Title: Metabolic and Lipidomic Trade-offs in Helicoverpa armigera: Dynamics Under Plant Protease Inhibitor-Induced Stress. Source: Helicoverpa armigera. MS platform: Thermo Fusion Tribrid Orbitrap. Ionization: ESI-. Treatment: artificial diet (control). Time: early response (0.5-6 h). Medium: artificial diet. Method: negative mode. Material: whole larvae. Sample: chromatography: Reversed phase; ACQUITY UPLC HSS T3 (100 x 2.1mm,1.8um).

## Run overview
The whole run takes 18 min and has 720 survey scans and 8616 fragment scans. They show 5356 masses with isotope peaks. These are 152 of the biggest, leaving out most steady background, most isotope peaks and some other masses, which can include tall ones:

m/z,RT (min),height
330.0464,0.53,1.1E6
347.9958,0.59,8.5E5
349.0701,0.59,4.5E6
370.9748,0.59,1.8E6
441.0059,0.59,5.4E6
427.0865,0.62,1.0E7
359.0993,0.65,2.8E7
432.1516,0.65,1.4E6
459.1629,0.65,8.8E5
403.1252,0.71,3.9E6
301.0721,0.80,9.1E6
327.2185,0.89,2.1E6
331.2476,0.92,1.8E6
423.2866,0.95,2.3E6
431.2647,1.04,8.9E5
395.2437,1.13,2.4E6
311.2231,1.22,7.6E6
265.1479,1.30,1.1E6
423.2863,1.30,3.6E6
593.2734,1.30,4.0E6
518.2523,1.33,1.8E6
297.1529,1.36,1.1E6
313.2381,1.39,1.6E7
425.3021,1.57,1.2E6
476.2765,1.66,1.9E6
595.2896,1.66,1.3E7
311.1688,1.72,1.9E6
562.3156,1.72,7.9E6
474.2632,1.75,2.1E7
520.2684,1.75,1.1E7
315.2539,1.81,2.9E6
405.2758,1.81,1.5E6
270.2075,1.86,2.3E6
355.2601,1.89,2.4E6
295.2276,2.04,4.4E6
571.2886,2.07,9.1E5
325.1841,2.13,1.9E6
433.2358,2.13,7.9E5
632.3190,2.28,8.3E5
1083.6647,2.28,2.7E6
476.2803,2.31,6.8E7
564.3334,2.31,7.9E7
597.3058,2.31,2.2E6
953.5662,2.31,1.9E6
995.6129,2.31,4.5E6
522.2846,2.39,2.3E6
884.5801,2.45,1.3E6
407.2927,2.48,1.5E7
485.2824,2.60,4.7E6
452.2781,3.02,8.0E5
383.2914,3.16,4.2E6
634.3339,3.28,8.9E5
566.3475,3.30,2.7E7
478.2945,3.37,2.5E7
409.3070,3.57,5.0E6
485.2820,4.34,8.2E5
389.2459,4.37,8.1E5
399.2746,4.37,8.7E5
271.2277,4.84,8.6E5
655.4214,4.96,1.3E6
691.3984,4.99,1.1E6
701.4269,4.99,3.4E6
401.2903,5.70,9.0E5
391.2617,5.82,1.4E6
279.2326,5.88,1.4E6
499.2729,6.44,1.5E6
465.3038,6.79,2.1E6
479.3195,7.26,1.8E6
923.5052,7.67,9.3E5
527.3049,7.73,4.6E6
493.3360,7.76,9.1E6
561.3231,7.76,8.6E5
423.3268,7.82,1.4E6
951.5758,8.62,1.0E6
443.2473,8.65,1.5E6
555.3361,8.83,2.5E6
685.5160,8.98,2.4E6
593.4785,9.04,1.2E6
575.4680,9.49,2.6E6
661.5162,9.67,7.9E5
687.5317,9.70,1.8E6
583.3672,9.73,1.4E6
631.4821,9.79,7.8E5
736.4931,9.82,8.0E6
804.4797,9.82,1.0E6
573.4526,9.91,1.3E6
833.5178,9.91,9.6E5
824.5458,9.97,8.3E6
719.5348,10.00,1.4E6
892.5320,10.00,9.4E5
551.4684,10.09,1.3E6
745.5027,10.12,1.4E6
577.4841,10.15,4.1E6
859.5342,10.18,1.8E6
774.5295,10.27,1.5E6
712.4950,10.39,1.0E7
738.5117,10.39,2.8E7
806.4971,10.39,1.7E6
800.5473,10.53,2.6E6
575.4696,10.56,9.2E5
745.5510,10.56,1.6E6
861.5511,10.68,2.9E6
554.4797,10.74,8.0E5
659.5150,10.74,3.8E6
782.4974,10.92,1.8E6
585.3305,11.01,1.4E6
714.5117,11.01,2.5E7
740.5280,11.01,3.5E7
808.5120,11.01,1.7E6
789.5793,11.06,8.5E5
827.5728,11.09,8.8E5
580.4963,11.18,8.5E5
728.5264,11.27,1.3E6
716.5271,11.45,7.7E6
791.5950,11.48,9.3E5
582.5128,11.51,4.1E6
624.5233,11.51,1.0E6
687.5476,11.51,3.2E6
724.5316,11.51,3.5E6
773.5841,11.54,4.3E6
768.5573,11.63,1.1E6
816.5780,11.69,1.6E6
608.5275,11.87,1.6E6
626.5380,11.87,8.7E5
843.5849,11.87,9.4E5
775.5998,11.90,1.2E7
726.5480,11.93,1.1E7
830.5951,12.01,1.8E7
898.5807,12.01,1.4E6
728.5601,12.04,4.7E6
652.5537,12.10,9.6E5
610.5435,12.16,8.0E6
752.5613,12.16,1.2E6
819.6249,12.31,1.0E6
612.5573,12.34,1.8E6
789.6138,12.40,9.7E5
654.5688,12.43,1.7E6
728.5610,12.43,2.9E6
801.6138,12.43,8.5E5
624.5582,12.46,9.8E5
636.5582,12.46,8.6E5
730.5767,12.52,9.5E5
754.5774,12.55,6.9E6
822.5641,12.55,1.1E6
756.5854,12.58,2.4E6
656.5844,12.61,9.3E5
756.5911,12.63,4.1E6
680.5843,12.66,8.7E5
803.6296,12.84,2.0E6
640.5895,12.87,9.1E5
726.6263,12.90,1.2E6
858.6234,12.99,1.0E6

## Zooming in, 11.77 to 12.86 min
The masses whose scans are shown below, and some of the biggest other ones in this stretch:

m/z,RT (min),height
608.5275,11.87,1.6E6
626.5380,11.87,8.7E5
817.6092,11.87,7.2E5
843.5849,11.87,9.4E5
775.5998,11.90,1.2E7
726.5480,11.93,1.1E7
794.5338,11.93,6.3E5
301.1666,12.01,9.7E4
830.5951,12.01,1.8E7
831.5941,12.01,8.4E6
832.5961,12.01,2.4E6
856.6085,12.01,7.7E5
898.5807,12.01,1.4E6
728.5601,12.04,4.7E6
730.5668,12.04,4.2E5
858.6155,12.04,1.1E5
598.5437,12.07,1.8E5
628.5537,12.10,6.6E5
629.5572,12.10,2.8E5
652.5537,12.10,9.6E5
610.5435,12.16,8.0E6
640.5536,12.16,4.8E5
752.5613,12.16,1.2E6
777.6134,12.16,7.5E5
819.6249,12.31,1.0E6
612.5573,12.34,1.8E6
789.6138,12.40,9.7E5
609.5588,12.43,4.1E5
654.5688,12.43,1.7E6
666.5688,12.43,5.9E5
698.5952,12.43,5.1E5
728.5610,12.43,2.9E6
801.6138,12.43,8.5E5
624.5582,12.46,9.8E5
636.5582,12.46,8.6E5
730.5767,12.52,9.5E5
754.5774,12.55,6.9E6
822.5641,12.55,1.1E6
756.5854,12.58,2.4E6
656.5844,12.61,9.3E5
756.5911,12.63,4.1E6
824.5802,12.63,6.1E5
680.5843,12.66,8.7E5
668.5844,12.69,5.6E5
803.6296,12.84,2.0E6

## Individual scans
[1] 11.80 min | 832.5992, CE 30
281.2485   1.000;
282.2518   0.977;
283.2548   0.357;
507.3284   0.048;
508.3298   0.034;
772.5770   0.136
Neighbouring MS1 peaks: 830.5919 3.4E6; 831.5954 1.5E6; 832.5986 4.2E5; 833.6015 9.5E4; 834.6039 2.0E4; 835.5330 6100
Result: Ion C45H85NO10P-, likely [M+HCOO]- of C44H84NO8P; structure open. The selected precursor is its M+2 isotope peak. Estimated probability 0.87.

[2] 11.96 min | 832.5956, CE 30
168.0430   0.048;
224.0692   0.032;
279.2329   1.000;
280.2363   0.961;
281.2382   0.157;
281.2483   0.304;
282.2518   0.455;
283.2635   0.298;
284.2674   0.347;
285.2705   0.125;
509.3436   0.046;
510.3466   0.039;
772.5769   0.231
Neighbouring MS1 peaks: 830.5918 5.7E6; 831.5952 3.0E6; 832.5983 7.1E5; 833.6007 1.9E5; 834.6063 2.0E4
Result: Ion formula probably C45H85NO10P-. The selected precursor is its M+2 isotope peak.

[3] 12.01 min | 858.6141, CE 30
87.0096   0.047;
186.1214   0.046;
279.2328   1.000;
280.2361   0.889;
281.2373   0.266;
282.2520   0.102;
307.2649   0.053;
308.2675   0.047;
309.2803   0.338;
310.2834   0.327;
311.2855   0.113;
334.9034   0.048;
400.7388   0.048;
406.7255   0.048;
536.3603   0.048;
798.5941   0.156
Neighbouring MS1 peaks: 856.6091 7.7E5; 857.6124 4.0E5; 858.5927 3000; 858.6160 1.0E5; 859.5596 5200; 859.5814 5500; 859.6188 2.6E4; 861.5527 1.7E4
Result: Ion formula C47H87NO10P-; adduct and structure open. The selected precursor is its M+2 isotope peak.

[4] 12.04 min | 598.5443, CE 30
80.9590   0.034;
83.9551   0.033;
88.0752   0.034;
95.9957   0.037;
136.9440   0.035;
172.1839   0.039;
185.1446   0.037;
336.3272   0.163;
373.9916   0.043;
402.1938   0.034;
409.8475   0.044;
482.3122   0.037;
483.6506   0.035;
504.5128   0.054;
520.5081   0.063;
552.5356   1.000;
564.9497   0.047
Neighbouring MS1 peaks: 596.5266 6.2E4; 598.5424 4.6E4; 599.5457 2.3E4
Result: Reads as inorganic or metal-containing ion. Estimated probability 0.80.

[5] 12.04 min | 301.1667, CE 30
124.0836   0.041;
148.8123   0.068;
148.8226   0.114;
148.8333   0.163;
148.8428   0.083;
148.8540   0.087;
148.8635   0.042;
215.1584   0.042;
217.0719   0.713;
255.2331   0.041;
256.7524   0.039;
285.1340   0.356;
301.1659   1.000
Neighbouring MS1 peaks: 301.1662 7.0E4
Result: Candidate ion formulas, none certain: C15H25O6-, score 0.15.

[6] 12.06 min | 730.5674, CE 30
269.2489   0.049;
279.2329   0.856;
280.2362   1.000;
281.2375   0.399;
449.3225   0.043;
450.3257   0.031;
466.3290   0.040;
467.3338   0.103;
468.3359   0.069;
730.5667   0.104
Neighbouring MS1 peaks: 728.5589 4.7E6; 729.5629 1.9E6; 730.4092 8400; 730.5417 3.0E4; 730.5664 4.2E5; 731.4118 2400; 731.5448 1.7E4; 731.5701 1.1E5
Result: Ion formula probably C41H79NO7P-. The selected precursor is its M+2 isotope peak. Estimated probability 0.75.

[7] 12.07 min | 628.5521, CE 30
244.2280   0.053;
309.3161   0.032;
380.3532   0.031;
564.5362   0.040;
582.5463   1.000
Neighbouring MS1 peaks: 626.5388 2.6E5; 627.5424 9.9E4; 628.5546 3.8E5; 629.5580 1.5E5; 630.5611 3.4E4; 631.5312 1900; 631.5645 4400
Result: Ion formula C37H74NO6-; adduct and structure open. Estimated probability 1.00. Likely class: Sphingolipids.
Assigned peaks:
- 582.5463: C36H72NO4- (loss of CH2O2)
- 244.2280: C14H30NO2-

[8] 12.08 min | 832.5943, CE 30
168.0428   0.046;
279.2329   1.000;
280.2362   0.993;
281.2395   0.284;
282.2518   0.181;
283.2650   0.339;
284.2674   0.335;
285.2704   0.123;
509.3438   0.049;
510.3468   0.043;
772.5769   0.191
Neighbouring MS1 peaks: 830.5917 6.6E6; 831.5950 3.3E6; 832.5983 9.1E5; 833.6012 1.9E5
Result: Ion formula probably C45H85NO10P-. The selected precursor is its M+2 isotope peak.

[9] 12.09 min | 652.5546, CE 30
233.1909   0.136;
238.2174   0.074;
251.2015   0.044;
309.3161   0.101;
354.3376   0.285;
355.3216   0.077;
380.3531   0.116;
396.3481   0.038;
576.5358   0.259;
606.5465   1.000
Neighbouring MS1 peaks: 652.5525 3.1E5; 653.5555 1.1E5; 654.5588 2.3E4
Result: Ion formula C39H74NO6-; adduct and structure open. Estimated probability 1.00.
Assigned peaks:
- 606.5465: C38H72NO4- (loss of CH2O2)
- 576.5358: C37H70NO3- (loss of C2H4O3)
- 380.3531: C24H46NO2-
- 355.3216: C22H43O3-
- 354.3376: C22H44NO2-
- 309.3161: C21H41O-
- 251.2015: C16H27O2-
- 238.2174: C15H28NO-
- 233.1909: C16H25O-

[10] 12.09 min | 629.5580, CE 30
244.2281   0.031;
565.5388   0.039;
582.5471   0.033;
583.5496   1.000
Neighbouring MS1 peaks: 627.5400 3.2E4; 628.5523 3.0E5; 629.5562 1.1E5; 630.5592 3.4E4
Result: Ion formula C37H74NO6-; adduct and structure open. The selected precursor is its M+1 isotope peak.

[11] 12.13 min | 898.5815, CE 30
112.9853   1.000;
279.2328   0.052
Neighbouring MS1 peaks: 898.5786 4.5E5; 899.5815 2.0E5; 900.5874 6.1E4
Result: Ion formula C46H86NNaO12P-; adduct and structure open. This ion alone may not settle the call. Estimated probability 0.97.
Assigned peaks:
- 279.2328: C18H31O2-
- 112.9853: C2H2NaO4-

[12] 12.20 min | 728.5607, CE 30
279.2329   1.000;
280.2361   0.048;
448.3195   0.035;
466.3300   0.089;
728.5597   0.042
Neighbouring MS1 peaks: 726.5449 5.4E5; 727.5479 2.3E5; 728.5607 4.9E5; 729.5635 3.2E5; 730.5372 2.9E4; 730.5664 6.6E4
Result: C41H80NO7P, seen as [M-H]-: PE O-36:2. Only the total of carbons and double bonds is known. Class: ether phosphatidylethanolamine.
Assigned peaks:
- 728.5597: precursor
- 466.3300: C23H49NO6P-
- 448.3195: C23H47NO5P-
- 279.2329: C18H31O2-

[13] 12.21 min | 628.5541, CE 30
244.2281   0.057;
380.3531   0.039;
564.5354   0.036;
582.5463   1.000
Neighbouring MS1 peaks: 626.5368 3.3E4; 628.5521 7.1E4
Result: Ion formula C37H74NO6-; adduct and structure open. Estimated probability 1.00. Likely class: Sphingolipids.
Assigned peaks:
- 582.5463: C36H72NO4- (loss of CH2O2)
- 244.2281: C14H30NO2-

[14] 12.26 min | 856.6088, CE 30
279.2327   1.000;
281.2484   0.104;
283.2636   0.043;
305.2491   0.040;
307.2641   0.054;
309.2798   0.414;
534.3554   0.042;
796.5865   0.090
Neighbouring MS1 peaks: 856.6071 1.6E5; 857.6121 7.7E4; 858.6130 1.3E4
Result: Fragments are those of a phosphatidylcholine. Mass fits PC 18:2_20:1, C46H86NO8P, as [M+HCOO]-.
Assigned peaks:
- 796.5865: C45H83NO8P- (loss of C2H4O2)
- 534.3554: C27H53NO7P-
- 309.2798: C20H37O2-
- 307.2641: C20H35O2-
- 283.2636: C18H35O2-
- 281.2484: C18H33O2-
- 279.2327: C18H31O2-

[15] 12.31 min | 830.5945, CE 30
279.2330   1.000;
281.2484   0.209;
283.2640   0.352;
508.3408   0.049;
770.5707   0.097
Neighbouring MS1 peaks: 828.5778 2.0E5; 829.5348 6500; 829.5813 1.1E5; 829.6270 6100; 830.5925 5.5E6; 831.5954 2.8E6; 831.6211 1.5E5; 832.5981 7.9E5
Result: Lipid: PC 36:2 (C44H84NO8P, [M+HCOO]-).
Assigned peaks:
- 770.5707: C43H81NO8P- (loss of C2H4O2)
- 508.3408: C25H51NO7P-
- 283.2640: C18H35O2-
- 281.2484: C18H33O2-
- 279.2330: C18H31O2-

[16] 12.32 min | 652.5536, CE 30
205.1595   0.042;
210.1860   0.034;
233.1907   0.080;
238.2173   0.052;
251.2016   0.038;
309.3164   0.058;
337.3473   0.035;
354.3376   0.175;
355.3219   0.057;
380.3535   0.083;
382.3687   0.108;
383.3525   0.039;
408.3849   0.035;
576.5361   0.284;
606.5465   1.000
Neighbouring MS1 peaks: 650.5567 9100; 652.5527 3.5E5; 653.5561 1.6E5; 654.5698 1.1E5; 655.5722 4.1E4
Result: Ion formula C39H74NO6-; adduct and structure open. Estimated probability 1.00.
Assigned peaks:
- 606.5465: C38H72NO4- (loss of CH2O2)
- 576.5361: C37H70NO3- (loss of C2H4O3)
- 382.3687: C24H48NO2-
- 380.3535: C24H46NO2-
- 355.3219: C22H43O3-
- 354.3376: C22H44NO2-
- 309.3164: C21H41O-
- 238.2173: C15H28NO-
- 233.1907: C16H25O-
- 205.1595: C14H21O-

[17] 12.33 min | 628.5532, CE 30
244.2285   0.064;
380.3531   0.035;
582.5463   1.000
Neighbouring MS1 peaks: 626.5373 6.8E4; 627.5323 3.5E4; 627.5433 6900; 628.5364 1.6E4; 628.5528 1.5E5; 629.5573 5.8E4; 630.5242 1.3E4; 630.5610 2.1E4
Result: Ion formula C37H74NO6-; adduct and structure open. Estimated probability 1.00. Likely class: Sphingolipids.
Assigned peaks:
- 582.5463: C36H72NO4- (loss of CH2O2)
- 244.2285: C14H30NO2-

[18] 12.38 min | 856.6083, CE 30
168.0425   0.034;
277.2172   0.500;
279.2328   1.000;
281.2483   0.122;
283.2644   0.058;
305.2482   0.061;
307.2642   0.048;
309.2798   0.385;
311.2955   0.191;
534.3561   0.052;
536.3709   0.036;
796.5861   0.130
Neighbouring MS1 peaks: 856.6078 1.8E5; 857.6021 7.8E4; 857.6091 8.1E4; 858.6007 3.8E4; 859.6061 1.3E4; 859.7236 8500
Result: phosphatidylcholine; PC 38:3; C46H86NO8P; [M+HCOO]-.
Assigned peaks:
- 796.5861: C45H83NO8P- (loss of C2H4O2)
- 534.3561: C27H53NO7P-
- 311.2955: C20H39O2-
- 309.2798: C20H37O2-
- 307.2642: C20H35O2-
- 305.2482: C20H33O2-
- 283.2644: C18H35O2-
- 281.2483: C18H33O2-
- 279.2328: C18H31O2-
- 277.2172: C18H29O2-

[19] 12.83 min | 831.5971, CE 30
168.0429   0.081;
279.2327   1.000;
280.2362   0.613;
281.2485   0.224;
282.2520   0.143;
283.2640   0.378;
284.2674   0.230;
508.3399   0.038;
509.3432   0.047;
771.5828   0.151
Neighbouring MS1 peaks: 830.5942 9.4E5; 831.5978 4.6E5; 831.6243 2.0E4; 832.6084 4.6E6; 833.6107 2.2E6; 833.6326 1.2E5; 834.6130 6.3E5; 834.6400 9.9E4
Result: Lipid PC 36:2 (C44H84NO8P, [M+HCOO]-); chains and positions are not fixed. The selected precursor is its M+1 isotope peak. Estimated probability 0.92.

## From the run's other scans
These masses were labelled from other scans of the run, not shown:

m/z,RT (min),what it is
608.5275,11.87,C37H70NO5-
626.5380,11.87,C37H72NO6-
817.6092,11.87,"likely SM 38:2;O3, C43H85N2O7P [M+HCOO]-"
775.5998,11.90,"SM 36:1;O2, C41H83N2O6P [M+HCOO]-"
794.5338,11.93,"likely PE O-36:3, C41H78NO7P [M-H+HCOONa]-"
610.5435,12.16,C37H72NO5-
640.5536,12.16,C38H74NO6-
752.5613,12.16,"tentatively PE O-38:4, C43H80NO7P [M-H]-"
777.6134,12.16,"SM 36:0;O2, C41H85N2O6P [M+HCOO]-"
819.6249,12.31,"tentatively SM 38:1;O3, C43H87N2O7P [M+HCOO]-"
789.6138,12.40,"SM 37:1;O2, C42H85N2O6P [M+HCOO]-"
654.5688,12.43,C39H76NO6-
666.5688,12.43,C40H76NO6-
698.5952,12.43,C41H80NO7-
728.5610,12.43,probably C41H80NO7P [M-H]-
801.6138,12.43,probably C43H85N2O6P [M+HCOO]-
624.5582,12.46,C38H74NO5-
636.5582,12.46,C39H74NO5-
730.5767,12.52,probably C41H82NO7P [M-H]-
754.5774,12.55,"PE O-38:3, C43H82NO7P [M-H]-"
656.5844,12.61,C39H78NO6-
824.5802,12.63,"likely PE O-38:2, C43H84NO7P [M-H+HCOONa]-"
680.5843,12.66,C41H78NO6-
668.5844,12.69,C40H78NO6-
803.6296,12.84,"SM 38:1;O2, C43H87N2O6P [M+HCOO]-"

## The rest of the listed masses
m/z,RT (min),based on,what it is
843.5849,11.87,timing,probably [M+HCOO+HCOONa]- of the molecule that gives 775.5998 (SM 36:1;O2)
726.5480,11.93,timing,probably [M-H]- of the molecule that gives 794.5338 (likely PE O-36:3)
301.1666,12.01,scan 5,not assigned
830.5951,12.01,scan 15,"PC 36:2, C44H84NO8P [M+HCOO]-"
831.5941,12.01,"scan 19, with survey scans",probably an isotope peak of 830.5951
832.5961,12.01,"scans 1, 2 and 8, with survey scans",probably an isotope peak of 830.5951
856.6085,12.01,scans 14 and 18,"PC 18:2_20:1, C46H86NO8P [M+HCOO]-"
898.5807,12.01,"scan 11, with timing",probably [M+HCOO+HCOONa]- of the molecule that gives 830.5951 (PC 36:2)
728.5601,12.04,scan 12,"putatively PE O-36:2, C41H80NO7P [M-H]-"
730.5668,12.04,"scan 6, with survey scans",probably an isotope peak of 728.5601
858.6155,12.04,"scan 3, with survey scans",probably an isotope peak of 856.6085
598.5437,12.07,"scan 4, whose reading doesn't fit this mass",not assigned
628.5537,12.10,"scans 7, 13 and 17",C37H74NO6-
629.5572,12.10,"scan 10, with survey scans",probably an isotope peak of 628.5537
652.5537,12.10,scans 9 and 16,C39H74NO6-
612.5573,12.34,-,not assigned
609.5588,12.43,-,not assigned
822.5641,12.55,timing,probably [M-H+HCOONa]- of the molecule that gives 754.5774 (PE O-38:3)
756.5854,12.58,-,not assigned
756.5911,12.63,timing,probably [M-H]- of the molecule that gives 824.5802 (likely PE O-38:2)

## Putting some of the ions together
- At 11.90 min, 2 masses probably come from one molecule, SM 36:1;O2 (C41H83N2O6P): 775.5998 [M+HCOO]- and 843.5849 [M+HCOO+HCOONa]-.
- At 11.93 min, 2 masses probably come from one molecule, likely PE O-36:3 (C41H78NO7P): 794.5338 [M-H+HCOONa]- and 726.5480 [M-H]-.
- At 12.01 min, 2 masses probably come from one molecule, PC 36:2 (C44H84NO8P): 830.5951 [M+HCOO]- and 898.5807 [M+HCOO+HCOONa]-.
- At 12.55 min, 2 masses probably come from one molecule, PE O-38:3 (C43H82NO7P): 754.5774 [M-H]- and 822.5641 [M-H+HCOONa]-.
- At 12.63 min, 2 masses probably come from one molecule, likely PE O-38:2 (C43H84NO7P): 824.5802 [M-H+HCOONa]- and 756.5911 [M-H]-.